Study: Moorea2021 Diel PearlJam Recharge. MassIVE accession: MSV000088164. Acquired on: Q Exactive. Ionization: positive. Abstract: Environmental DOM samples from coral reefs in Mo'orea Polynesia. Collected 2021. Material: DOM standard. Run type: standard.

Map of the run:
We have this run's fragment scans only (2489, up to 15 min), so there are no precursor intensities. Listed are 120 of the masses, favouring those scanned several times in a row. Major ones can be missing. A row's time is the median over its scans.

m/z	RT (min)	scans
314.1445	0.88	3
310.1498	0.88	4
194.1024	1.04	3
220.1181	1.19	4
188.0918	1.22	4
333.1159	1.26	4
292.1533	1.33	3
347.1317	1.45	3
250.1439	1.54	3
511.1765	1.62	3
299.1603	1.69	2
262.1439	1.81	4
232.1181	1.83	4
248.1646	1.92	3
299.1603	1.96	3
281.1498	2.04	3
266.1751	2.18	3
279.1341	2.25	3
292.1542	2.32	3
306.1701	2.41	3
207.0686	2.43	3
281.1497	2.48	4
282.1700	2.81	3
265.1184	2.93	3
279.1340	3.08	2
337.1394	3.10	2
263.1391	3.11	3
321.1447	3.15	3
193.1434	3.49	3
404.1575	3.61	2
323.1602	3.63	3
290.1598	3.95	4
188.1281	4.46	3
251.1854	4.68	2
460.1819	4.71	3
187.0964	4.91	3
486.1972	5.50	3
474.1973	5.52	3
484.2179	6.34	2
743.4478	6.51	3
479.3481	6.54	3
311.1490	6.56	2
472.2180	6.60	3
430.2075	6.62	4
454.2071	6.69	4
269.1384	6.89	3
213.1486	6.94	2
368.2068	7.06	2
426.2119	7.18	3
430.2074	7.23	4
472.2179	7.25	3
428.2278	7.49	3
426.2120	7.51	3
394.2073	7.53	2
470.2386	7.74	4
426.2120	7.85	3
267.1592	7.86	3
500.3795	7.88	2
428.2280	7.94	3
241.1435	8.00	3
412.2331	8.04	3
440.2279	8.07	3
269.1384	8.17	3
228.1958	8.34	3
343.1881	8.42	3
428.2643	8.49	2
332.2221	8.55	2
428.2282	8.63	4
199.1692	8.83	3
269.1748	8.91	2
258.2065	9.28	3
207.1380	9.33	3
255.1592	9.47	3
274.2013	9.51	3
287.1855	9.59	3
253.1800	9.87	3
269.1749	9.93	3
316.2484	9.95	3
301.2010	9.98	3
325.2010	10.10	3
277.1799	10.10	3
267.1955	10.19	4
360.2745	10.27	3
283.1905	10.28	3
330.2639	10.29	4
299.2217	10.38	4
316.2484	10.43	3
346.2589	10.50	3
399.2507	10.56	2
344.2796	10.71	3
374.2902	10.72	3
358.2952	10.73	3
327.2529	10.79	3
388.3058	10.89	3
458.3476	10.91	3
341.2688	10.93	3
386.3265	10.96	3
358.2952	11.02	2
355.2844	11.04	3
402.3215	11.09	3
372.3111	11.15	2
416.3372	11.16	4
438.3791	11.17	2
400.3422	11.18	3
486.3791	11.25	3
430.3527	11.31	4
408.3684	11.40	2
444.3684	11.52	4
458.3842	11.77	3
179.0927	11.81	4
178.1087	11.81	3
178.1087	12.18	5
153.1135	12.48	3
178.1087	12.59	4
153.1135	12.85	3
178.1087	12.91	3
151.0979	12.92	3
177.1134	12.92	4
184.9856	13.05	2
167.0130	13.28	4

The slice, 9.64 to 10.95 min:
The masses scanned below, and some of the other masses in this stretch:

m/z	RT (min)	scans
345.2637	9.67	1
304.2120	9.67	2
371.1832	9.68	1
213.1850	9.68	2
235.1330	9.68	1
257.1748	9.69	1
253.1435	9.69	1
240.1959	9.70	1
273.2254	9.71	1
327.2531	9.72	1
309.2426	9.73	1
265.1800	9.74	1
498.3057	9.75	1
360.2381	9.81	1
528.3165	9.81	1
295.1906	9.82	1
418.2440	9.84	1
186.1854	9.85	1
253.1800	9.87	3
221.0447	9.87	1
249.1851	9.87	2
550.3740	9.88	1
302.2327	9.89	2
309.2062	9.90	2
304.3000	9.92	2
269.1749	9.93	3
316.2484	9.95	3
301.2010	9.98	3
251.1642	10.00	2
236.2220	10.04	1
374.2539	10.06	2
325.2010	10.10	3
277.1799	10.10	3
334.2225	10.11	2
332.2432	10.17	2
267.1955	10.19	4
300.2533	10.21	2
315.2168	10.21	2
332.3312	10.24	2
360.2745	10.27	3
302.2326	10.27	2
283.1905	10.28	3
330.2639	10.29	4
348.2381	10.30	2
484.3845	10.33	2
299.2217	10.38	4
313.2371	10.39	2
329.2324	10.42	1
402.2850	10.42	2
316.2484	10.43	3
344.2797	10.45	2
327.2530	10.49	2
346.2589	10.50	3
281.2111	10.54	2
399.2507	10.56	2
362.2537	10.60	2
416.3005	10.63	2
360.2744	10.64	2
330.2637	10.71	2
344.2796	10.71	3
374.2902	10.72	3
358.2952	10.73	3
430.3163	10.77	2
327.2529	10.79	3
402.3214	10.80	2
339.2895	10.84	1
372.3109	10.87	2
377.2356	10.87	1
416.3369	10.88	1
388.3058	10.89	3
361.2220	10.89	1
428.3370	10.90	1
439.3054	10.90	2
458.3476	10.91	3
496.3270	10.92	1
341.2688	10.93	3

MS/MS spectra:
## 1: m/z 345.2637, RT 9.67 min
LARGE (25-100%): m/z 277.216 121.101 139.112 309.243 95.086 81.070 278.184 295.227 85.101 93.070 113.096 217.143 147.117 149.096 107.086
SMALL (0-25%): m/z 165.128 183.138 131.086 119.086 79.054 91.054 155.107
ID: Tentatively the lipid FA 18:1;O3 methyl ester (C19H36O5, [M+H]+).
Assigned peaks:
  309.243 = C19H33O3+
  295.227 = C18H31O3+
  277.216 = C18H29O2+
  217.143 = C11H21O4+
  183.138 = C11H19O2+
  165.128 = C11H17O+
  155.107 = C9H15O2+
  149.096 = C10H13O+
  147.117 = C11H15+
  139.112 = C9H15O+
  131.086 = C10H11+
  121.101 = C9H13+
  119.086 = C9H11+
  113.096 = C7H13O+
  107.086 = C8H11+
  95.086 = C7H11+
  93.070 = C7H9+
  91.054 = C7H7+
  85.101 = C6H13+
  81.070 = C6H9+
  79.054 = C6H7+

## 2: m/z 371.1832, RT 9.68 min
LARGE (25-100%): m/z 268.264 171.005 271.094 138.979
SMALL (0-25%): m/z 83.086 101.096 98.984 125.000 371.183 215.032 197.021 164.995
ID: Likely formula C15H31O8P ([M+H]+, ion C15H32O8P+).
Assigned peaks:
  371.183 = C15H32O8P+ (precursor)
  271.094 = C9H20O7P+
  215.032 = C5H12O7P+
  171.005 = C3H8O6P+
  138.979 = C2H4O5P+
  125.000 = C2H6O4P+
  101.096 = C6H13O+
  98.984 = H4O4P+
  83.086 = C6H11+
Structure candidates for C15H31O8P [M+H]+, most likely first:
  CCCCOCCOP(=O)(OCCOCCCC)OCC(=O)OC (in silico) (0.15)
  something else (0.85)

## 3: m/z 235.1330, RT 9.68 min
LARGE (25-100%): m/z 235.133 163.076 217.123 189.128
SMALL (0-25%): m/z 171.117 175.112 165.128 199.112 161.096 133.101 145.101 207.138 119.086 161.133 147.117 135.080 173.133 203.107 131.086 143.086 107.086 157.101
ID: The ion is C14H19O3+.
Assigned peaks:
  235.133 = C14H19O3+ (precursor)
  217.123 = C14H17O2+
  207.138 = C13H19O2+
  203.107 = C13H15O2+
  199.112 = C14H15O+
  189.128 = C13H17O+
  175.112 = C12H15O+
  173.133 = C13H17+
  171.117 = C13H15+
  165.128 = C11H17O+
  163.076 = C10H11O2+
  161.133 = C12H17+
  161.096 = C11H13O+
  157.101 = C12H13+
  147.117 = C11H15+
  145.101 = C11H13+
  143.086 = C11H11+
  135.080 = C9H11O+
  133.101 = C10H13+
  131.086 = C10H11+
  119.086 = C9H11+
  107.086 = C8H11+

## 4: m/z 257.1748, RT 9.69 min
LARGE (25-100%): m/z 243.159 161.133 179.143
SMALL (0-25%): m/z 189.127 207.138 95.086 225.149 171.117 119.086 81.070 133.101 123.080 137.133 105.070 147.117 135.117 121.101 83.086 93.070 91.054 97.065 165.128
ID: The ion is C14H25O4+.
Assigned peaks:
  243.159 = C13H23O4+
  225.149 = C13H21O3+
  207.138 = C13H19O2+
  189.127 = C13H17O+
  179.143 = C12H19O+
  171.117 = C13H15+
  161.133 = C12H17+
  147.117 = C11H15+
  137.133 = C10H17+
  135.117 = C10H15+
  133.101 = C10H13+
  123.080 = C8H11O+
  121.101 = C9H13+
  119.086 = C9H11+
  105.070 = C8H9+
  95.086 = C7H11+
  93.070 = C7H9+
  91.054 = C7H7+
  83.086 = C6H11+
  81.070 = C6H9+

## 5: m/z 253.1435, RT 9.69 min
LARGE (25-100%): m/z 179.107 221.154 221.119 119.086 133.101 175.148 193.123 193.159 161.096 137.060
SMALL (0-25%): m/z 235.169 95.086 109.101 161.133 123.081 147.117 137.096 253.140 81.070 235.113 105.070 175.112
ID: Likely formula C14H20O4 ([M+H]+, ion C14H21O4+).
Assigned peaks:
  193.123 = C12H17O2+
  179.107 = C11H15O2+
  175.148 = C13H19+
  175.112 = C12H15O+
  161.133 = C12H17+
  161.096 = C11H13O+
  147.117 = C11H15+
  137.096 = C9H13O+
  137.060 = C8H9O2+
  133.101 = C10H13+
  123.081 = C8H11O+
  119.086 = C9H11+
  109.101 = C8H13+
  105.070 = C8H9+
  95.086 = C7H11+
  81.070 = C6H9+

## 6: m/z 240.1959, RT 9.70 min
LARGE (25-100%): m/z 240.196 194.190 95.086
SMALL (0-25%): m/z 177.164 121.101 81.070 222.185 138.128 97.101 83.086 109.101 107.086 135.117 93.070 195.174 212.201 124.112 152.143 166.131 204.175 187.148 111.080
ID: The ion is C14H26NO2+.
Assigned peaks:
  240.196 = C14H26NO2+ (precursor)
  222.185 = C14H24NO+
  212.201 = C13H26NO+
  204.175 = C14H22N+
  195.174 = C13H23O+
  194.190 = C13H24N+
  187.148 = C14H19+
  177.164 = C13H21+
  152.143 = C10H18N+
  138.128 = C9H16N+
  135.117 = C10H15+
  124.112 = C8H14N+
  121.101 = C9H13+
  111.080 = C7H11O+
  109.101 = C8H13+
  107.086 = C8H11+
  97.101 = C7H13+
  95.086 = C7H11+
  93.070 = C7H9+
  83.086 = C6H11+
  81.070 = C6H9+

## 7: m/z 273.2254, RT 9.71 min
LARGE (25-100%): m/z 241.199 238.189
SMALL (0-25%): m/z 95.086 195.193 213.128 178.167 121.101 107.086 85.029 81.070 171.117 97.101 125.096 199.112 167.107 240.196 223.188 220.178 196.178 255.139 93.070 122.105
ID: Ion formula probably C15H30NO3+. What was isolated is the M+1 isotope of that ion.

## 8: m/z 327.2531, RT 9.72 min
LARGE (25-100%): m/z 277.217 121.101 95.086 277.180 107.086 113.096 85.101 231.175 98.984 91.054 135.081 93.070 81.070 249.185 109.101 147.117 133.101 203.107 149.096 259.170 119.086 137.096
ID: Likely formula C19H34O4 ([M+H]+, ion C19H35O4+).
Assigned peaks:
  277.217 = C18H29O2+
  249.185 = C16H25O2+
  231.175 = C16H23O+
  149.096 = C10H13O+
  147.117 = C11H15+
  137.096 = C9H13O+
  135.081 = C9H11O+
  133.101 = C10H13+
  121.101 = C9H13+
  119.086 = C9H11+
  113.096 = C7H13O+
  109.101 = C8H13+
  107.086 = C8H11+
  95.086 = C7H11+
  93.070 = C7H9+
  91.054 = C7H7+
  85.101 = C6H13+
  81.070 = C6H9+

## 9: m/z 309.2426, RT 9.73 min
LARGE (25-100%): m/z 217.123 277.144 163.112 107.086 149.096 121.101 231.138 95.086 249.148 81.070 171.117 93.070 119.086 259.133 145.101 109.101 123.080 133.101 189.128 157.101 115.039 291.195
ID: Comes out with scan 1, and the two masses fit one molecule, C19H36O5, as [M+H]+ there and [M+H-2H2O]+ here. So this ion is probably C19H33O3+.
Assigned peaks:
  163.112 = C11H15O+
  157.101 = C12H13+
  149.096 = C10H13O+
  145.101 = C11H13+
  133.101 = C10H13+
  123.080 = C8H11O+
  121.101 = C9H13+
  119.086 = C9H11+
  115.039 = C5H7O3+
  109.101 = C8H13+
  107.086 = C8H11+
  95.086 = C7H11+
  93.070 = C7H9+
  81.070 = C6H9+

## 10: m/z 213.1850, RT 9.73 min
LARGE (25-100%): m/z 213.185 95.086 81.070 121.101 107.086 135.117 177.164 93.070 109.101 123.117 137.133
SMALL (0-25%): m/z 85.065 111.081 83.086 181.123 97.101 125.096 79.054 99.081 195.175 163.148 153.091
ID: Likely formula C13H24O2 ([M+H]+, ion C13H25O2+).
Assigned peaks:
  213.185 = C13H25O2+ (precursor)
  195.175 = C13H23O+
  177.164 = C13H21+
  163.148 = C12H19+
  137.133 = C10H17+
  135.117 = C10H15+
  125.096 = C8H13O+
  123.117 = C9H15+
  111.081 = C7H11O+
  109.101 = C8H13+
  107.086 = C8H11+
  99.081 = C6H11O+
  97.101 = C7H13+
  95.086 = C7H11+
  93.070 = C7H9+
  85.065 = C5H9O+
  83.086 = C6H11+
  81.070 = C6H9+
  79.054 = C6H7+

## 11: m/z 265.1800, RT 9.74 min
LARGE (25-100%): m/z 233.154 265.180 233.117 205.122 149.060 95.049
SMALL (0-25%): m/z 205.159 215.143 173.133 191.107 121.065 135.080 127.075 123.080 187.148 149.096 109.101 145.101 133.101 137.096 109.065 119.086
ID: Likely formula C16H24O3 ([M+H]+, ion C16H25O3+).
Assigned peaks:
  265.180 = C16H25O3+ (precursor)
  233.154 = C15H21O2+
  215.143 = C15H19O+
  205.159 = C14H21O+
  205.122 = C13H17O2+
  191.107 = C12H15O2+
  187.148 = C14H19+
  173.133 = C13H17+
  149.096 = C10H13O+
  149.060 = C9H9O2+
  145.101 = C11H13+
  137.096 = C9H13O+
  135.080 = C9H11O+
  133.101 = C10H13+
  127.075 = C7H11O2+
  123.080 = C8H11O+
  121.065 = C8H9O+
  119.086 = C9H11+
  109.101 = C8H13+
  109.065 = C7H9O+
  95.049 = C6H7O+

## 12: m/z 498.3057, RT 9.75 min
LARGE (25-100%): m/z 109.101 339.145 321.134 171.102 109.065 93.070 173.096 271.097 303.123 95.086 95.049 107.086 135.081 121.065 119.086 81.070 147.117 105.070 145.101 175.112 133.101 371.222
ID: Likely formula C26H40O8 ([M+NH4]+, ion C26H44NO8+). This scan alone may not settle the call.
Assigned peaks:
  371.222 = C23H31O4+
  339.145 = C17H23O7+
  271.097 = C16H15O4+
  175.112 = C12H15O+
  173.096 = C12H13O+
  171.102 = C9H15O3+
  147.117 = C11H15+
  145.101 = C11H13+
  135.081 = C9H11O+
  133.101 = C10H13+
  121.065 = C8H9O+
  119.086 = C9H11+
  109.101 = C8H13+
  109.065 = C7H9O+
  107.086 = C8H11+
  105.070 = C8H9+
  95.086 = C7H11+
  95.049 = C6H7O+
  93.070 = C7H9+
  81.070 = C6H9+

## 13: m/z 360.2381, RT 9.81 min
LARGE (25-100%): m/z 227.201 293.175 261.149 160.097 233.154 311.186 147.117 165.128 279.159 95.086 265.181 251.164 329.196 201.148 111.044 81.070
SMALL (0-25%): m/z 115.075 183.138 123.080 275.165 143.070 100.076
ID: Ion formula probably C18H34NO6+. This scan alone may not settle the call.
Assigned peaks:
  329.196 = C17H29O6+
  311.186 = C17H27O5+
  293.175 = C17H25O4+
  279.159 = C16H23O4+
  275.165 = C17H23O3+
  265.181 = C16H25O3+
  261.149 = C16H21O3+
  251.164 = C15H23O3+
  233.154 = C15H21O2+
  227.201 = C14H27O2+
  201.148 = C11H21O3+
  183.138 = C11H19O2+
  165.128 = C11H17O+
  160.097 = C7H14NO3+
  147.117 = C11H15+
  143.070 = C7H11O3+
  123.080 = C8H11O+
  115.075 = C6H11O2+
  111.044 = C6H7O2+
  95.086 = C7H11+
  81.070 = C6H9+

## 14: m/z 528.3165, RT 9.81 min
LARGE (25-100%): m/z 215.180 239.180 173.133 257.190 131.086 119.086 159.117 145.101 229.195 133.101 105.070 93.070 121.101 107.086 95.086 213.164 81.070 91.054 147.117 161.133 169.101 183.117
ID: Ion formula probably C27H46NO9+.
Assigned peaks:
  257.190 = C18H25O+
  239.180 = C18H23+
  229.195 = C17H25+
  215.180 = C16H23+
  213.164 = C16H21+
  183.117 = C14H15+
  173.133 = C13H17+
  169.101 = C13H13+
  161.133 = C12H17+
  159.117 = C12H15+
  147.117 = C11H15+
  145.101 = C11H13+
  133.101 = C10H13+
  131.086 = C10H11+
  121.101 = C9H13+
  119.086 = C9H11+
  107.086 = C8H11+
  105.070 = C8H9+
  95.086 = C7H11+
  93.070 = C7H9+
  91.054 = C7H7+
  81.070 = C6H9+

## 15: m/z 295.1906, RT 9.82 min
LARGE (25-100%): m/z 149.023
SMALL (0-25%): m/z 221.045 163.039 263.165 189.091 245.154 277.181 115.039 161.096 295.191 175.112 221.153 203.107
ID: Ion formula probably C17H27O4+.
Assigned peaks:
  295.191 = C17H27O4+ (precursor)
  277.181 = C17H25O3+
  263.165 = C16H23O3+
  245.154 = C16H21O2+
  149.023 = C8H5O3+
  115.039 = C5H7O3+

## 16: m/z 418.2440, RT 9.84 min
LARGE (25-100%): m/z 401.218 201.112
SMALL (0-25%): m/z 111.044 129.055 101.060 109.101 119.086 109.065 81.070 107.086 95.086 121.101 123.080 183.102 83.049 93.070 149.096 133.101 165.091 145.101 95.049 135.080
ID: The ion is C20H36NO8+. This scan alone may not settle the call.
Assigned peaks:
  401.218 = C20H33O8+
  201.112 = C10H17O4+
  183.102 = C10H15O3+
  165.091 = C10H13O2+
  149.096 = C10H13O+
  145.101 = C11H13+
  135.080 = C9H11O+
  133.101 = C10H13+
  129.055 = C6H9O3+
  123.080 = C8H11O+
  121.101 = C9H13+
  119.086 = C9H11+
  111.044 = C6H7O2+
  109.101 = C8H13+
  109.065 = C7H9O+
  107.086 = C8H11+
  101.060 = C5H9O2+
  95.086 = C7H11+
  95.049 = C6H7O+
  93.070 = C7H9+
  83.049 = C5H7O+
  81.070 = C6H9+

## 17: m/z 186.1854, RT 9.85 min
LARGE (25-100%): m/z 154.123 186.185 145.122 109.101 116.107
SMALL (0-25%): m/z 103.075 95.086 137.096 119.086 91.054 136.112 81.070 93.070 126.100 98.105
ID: Ion formula probably C11H24NO+.

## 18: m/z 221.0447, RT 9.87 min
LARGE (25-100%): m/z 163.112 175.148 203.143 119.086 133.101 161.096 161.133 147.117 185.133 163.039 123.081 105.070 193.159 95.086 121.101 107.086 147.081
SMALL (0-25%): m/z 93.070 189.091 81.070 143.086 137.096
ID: Likely formula C11H8O5 ([M+H]+, ion C11H9O5+). Some main peaks are unassigned, so the spectrum may be mixed.

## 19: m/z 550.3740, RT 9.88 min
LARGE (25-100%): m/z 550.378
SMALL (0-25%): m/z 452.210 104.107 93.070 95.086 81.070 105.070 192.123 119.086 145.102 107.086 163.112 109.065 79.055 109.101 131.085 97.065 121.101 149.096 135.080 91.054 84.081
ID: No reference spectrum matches. Formula: undetermined. Low-mass fragments fit 163.112 C11H15O+, 149.096 C10H13O+, 145.102 C11H13+, 135.080 C9H11O+, 131.085 C10H11+, 121.101 C9H13+, 119.086 C9H11+, 109.101 C8H13+, 109.065 C7H9O+, 107.086 C8H11+, 105.070 C8H9+, 104.107 C5H14NO+, 97.065 C6H9O+, 95.086 C7H11+, 93.070 C7H9+, 91.054 C7H7+, 84.081 C5H10N+, 81.070 C6H9+, 79.055 C6H7+. Commonly read as 104.107 (choline), 91.054 (benzyl or tropylium), 84.081 (lysine or pipecolate immonium), though other structures fit.

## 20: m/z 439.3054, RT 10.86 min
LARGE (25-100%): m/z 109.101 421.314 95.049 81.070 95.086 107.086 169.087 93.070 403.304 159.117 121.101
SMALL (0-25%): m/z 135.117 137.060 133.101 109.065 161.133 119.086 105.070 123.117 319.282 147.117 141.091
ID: Likely formula C25H42O6 ([M+H]+, ion C25H43O6+).
Assigned peaks:
  169.087 = C9H13O3+
  161.133 = C12H17+
  159.117 = C12H15+
  147.117 = C11H15+
  141.091 = C8H13O2+
  137.060 = C8H9O2+
  135.117 = C10H15+
  133.101 = C10H13+
  123.117 = C9H15+
  121.101 = C9H13+
  119.086 = C9H11+
  109.101 = C8H13+
  109.065 = C7H9O+
  107.086 = C8H11+
  105.070 = C8H9+
  95.086 = C7H11+
  95.049 = C6H7O+
  93.070 = C7H9+
  81.070 = C6H9+

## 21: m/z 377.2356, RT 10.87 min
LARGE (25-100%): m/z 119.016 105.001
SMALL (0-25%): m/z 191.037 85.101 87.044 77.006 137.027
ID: Likely formula C19H36O5S ([M+H]+, ion C19H37O5S+). Likely class: Carboxylic acids and derivatives.
Assigned peaks:
  191.037 = C7H11O4S+
  137.027 = C4H9O3S+
  119.016 = C4H7O2S+
  105.001 = C3H5O2S+
  87.044 = C4H7O2+
  85.101 = C6H13+
  77.006 = C2H5OS+

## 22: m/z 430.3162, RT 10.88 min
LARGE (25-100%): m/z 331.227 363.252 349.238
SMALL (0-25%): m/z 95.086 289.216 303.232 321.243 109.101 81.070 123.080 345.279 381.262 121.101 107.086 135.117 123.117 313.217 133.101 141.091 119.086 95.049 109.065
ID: Likely formula C23H40O6 ([M+NH4]+, ion C23H44NO6+).
Assigned peaks:
  349.238 = C21H33O4+
  331.227 = C21H31O3+
  321.243 = C20H33O3+
  313.217 = C21H29O2+
  303.232 = C20H31O2+
  141.091 = C8H13O2+
  135.117 = C10H15+
  133.101 = C10H13+
  123.117 = C9H15+
  123.080 = C8H11O+
  121.101 = C9H13+
  119.086 = C9H11+
  109.101 = C8H13+
  109.065 = C7H9O+
  107.086 = C8H11+
  95.086 = C7H11+
  95.049 = C6H7O+
  81.070 = C6H9+

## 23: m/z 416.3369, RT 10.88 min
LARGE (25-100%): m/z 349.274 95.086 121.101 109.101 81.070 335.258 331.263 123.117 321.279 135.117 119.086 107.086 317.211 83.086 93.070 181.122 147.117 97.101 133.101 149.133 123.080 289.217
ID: Likely formula C23H42O5 ([M+NH4]+, ion C23H46NO5+).
Assigned peaks:
  349.274 = C22H37O3+
  335.258 = C21H35O3+
  331.263 = C22H35O2+
  321.279 = C21H37O2+
  181.122 = C11H17O2+
  149.133 = C11H17+
  147.117 = C11H15+
  135.117 = C10H15+
  133.101 = C10H13+
  123.117 = C9H15+
  123.080 = C8H11O+
  121.101 = C9H13+
  119.086 = C9H11+
  109.101 = C8H13+
  107.086 = C8H11+
  97.101 = C7H13+
  95.086 = C7H11+
  93.070 = C7H9+
  83.086 = C6H11+
  81.070 = C6H9+

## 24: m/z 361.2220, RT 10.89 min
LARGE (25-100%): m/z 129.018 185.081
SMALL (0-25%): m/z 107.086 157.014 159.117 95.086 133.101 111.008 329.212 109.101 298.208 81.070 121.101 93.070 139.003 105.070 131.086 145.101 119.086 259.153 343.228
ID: Tributyl citrate, CCCCOC(=O)CC(O)(CC(=O)OCCCC)C(=O)OCCCC or a close isomer (C18H32O7, [M+H]+). Likely class: Carboxylic acids and derivatives.
Assigned peaks:
  185.081 = C9H13O4+
  159.117 = C12H15+
  157.014 = C6H5O5+
  133.101 = C10H13+
  129.018 = C5H5O4+
  121.101 = C9H13+
  111.008 = C5H3O3+
  109.101 = C8H13+
  107.086 = C8H11+
  95.086 = C7H11+
  93.070 = C7H9+
  81.070 = C6H9+
Structure candidates for C18H32O7 [M+H]+, most likely first:
  Tributyl citrate, CCCCOC(=O)CC(O)(CC(=O)OCCCC)C(=O)OCCCC (0.28)
  tris(2-methylpropyl) 2-hydroxypropane-1,2,3-tricarboxylate, CC(C)COC(=O)CC(O)(CC(=O)OCC(C)C)C(=O)OCC(C)C (0.04)
  something else (0.68)

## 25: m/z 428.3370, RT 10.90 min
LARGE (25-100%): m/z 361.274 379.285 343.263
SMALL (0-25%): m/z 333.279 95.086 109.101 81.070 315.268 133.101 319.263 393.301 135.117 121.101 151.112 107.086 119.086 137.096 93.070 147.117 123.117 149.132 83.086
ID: The ion is C24H46NO5+.
Assigned peaks:
  393.301 = C24H41O4+
  379.285 = C23H39O4+
  361.274 = C23H37O3+
  343.263 = C23H35O2+
  333.279 = C22H37O2+
  319.263 = C21H35O2+
  315.268 = C22H35O+
  151.112 = C10H15O+
  149.132 = C11H17+
  147.117 = C11H15+
  137.096 = C9H13O+
  135.117 = C10H15+
  133.101 = C10H13+
  123.117 = C9H15+
  121.101 = C9H13+
  119.086 = C9H11+
  109.101 = C8H13+
  107.086 = C8H11+
  95.086 = C7H11+
  93.070 = C7H9+
  83.086 = C6H11+
  81.070 = C6H9+

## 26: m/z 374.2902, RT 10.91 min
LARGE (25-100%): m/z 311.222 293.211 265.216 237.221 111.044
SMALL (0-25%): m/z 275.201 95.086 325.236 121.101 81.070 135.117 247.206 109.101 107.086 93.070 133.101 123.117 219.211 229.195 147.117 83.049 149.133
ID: Likely formula C20H36O5 ([M+NH4]+, ion C20H40NO5+).
Assigned peaks:
  311.222 = C18H31O4+
  293.211 = C18H29O3+
  275.201 = C18H27O2+
  265.216 = C17H29O2+
  247.206 = C17H27O+
  237.221 = C16H29O+
  229.195 = C17H25+
  149.133 = C11H17+
  147.117 = C11H15+
  135.117 = C10H15+
  133.101 = C10H13+
  123.117 = C9H15+
  121.101 = C9H13+
  111.044 = C6H7O2+
  109.101 = C8H13+
  107.086 = C8H11+
  95.086 = C7H11+
  93.070 = C7H9+
  83.049 = C5H7O+
  81.070 = C6H9+

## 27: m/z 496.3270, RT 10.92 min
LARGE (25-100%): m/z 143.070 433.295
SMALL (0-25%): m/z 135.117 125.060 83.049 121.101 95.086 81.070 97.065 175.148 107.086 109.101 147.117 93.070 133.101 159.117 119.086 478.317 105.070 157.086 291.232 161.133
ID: The ion is C27H46NO7+.
Assigned peaks:
  478.317 = C27H44NO6+
  433.295 = C26H41O5+
  291.232 = C19H31O2+
  175.148 = C13H19+
  161.133 = C12H17+
  159.117 = C12H15+
  157.086 = C8H13O3+
  147.117 = C11H15+
  143.070 = C7H11O3+
  135.117 = C10H15+
  133.101 = C10H13+
  125.060 = C7H9O2+
  121.101 = C9H13+
  119.086 = C9H11+
  109.101 = C8H13+
  107.086 = C8H11+
  105.070 = C8H9+
  97.065 = C6H9O+
  95.086 = C7H11+
  93.070 = C7H9+
  83.049 = C5H7O+
  81.070 = C6H9+

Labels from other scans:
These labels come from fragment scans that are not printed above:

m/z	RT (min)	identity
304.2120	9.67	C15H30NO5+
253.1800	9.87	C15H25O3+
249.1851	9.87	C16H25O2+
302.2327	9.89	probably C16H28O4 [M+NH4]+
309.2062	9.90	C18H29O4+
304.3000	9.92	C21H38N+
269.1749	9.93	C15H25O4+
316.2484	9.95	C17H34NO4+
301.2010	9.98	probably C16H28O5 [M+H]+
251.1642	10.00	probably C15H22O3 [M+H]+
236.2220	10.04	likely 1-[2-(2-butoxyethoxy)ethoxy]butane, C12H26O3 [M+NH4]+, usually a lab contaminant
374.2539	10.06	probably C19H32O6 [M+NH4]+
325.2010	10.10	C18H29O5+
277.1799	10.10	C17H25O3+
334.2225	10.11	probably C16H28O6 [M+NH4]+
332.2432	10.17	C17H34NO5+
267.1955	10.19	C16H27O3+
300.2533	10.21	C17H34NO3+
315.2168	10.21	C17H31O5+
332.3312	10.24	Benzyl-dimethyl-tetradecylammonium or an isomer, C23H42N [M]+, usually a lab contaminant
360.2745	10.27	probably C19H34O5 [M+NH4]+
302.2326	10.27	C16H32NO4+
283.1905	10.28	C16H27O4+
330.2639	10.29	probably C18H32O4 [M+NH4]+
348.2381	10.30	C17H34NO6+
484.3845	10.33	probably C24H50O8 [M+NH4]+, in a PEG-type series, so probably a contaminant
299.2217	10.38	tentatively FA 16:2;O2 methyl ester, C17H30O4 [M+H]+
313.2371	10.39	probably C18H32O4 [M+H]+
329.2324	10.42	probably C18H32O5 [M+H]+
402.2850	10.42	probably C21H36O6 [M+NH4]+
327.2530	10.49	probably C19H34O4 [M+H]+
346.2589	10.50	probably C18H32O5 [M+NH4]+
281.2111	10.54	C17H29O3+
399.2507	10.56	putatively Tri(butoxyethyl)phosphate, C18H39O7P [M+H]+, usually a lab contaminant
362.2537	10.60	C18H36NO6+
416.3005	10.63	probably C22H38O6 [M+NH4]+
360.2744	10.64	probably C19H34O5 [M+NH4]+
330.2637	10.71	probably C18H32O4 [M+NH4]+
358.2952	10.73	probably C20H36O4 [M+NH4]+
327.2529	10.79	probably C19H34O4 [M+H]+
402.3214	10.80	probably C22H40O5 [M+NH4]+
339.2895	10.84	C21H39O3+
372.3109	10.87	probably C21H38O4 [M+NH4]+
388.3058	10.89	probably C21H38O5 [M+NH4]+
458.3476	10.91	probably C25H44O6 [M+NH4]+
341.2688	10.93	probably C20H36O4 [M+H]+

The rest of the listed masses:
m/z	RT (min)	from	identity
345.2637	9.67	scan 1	tentatively FA 18:1;O3 methyl ester, C19H36O5 [M+H]+
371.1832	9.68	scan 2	probably C15H31O8P [M+H]+
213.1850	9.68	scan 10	probably C13H24O2 [M+H]+
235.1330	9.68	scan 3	C14H19O3+
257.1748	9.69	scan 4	C14H25O4+
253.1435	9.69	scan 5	probably C14H20O4 [M+H]+
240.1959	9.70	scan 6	C14H26NO2+
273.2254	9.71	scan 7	perhaps an isotope peak of C15H30NO3+
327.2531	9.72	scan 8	probably C19H34O4 [M+H]+
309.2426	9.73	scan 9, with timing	probably [M+H-2H2O]+ of the molecule that gives 345.2637 (tentatively FA 18:1;O3 methyl ester)
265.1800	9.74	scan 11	probably C16H24O3 [M+H]+
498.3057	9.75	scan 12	probably C26H40O8 [M+NH4]+
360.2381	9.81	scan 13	tentatively C18H34NO6+
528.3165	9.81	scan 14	tentatively C27H46NO9+
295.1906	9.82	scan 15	tentatively C17H27O4+
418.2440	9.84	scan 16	probably C20H36NO8+
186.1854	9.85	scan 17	tentatively C11H24NO+
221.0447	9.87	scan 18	probably C11H8O5 [M+H]+ (the spectrum may be mixed)
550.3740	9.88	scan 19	unknown
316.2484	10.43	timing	probably [M+NH4]+ of the molecule that gives 299.2217 (tentatively FA 16:2;O2 methyl ester)
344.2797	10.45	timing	probably [M+NH4]+ of the molecule that gives 327.2530 (C19H34O4)
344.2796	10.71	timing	probably [M+NH4]+ of the molecule that gives 327.2529 (C19H34O4)
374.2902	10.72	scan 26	probably C20H36O5 [M+NH4]+
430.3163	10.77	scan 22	probably C23H40O6 [M+NH4]+
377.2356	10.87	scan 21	probably C19H36O5S [M+H]+
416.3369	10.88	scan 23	probably C23H42O5 [M+NH4]+
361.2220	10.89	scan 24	Tributyl citrate or an isomer, C18H32O7 [M+H]+, usually a lab contaminant
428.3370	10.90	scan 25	C24H46NO5+
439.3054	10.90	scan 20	probably C25H42O6 [M+H]+
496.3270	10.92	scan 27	C27H46NO7+

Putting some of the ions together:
- At 9.67 min, 2 masses probably come from one molecule, tentatively FA 18:1;O3 methyl ester (C19H36O5): 345.2637 [M+H]+ and 309.2426 [M+H-2H2O]+.
- At 10.38 min, 2 masses probably come from one molecule, tentatively FA 16:2;O2 methyl ester (C17H30O4): 299.2217 [M+H]+ and 316.2484 [M+NH4]+.
- At 10.49 min, 2 masses probably come from one molecule, C19H34O4: 327.2530 [M+H]+ and 344.2797 [M+NH4]+.
- At 10.79 min, 2 masses probably come from one molecule, C19H34O4: 327.2529 [M+H]+ and 344.2796 [M+NH4]+.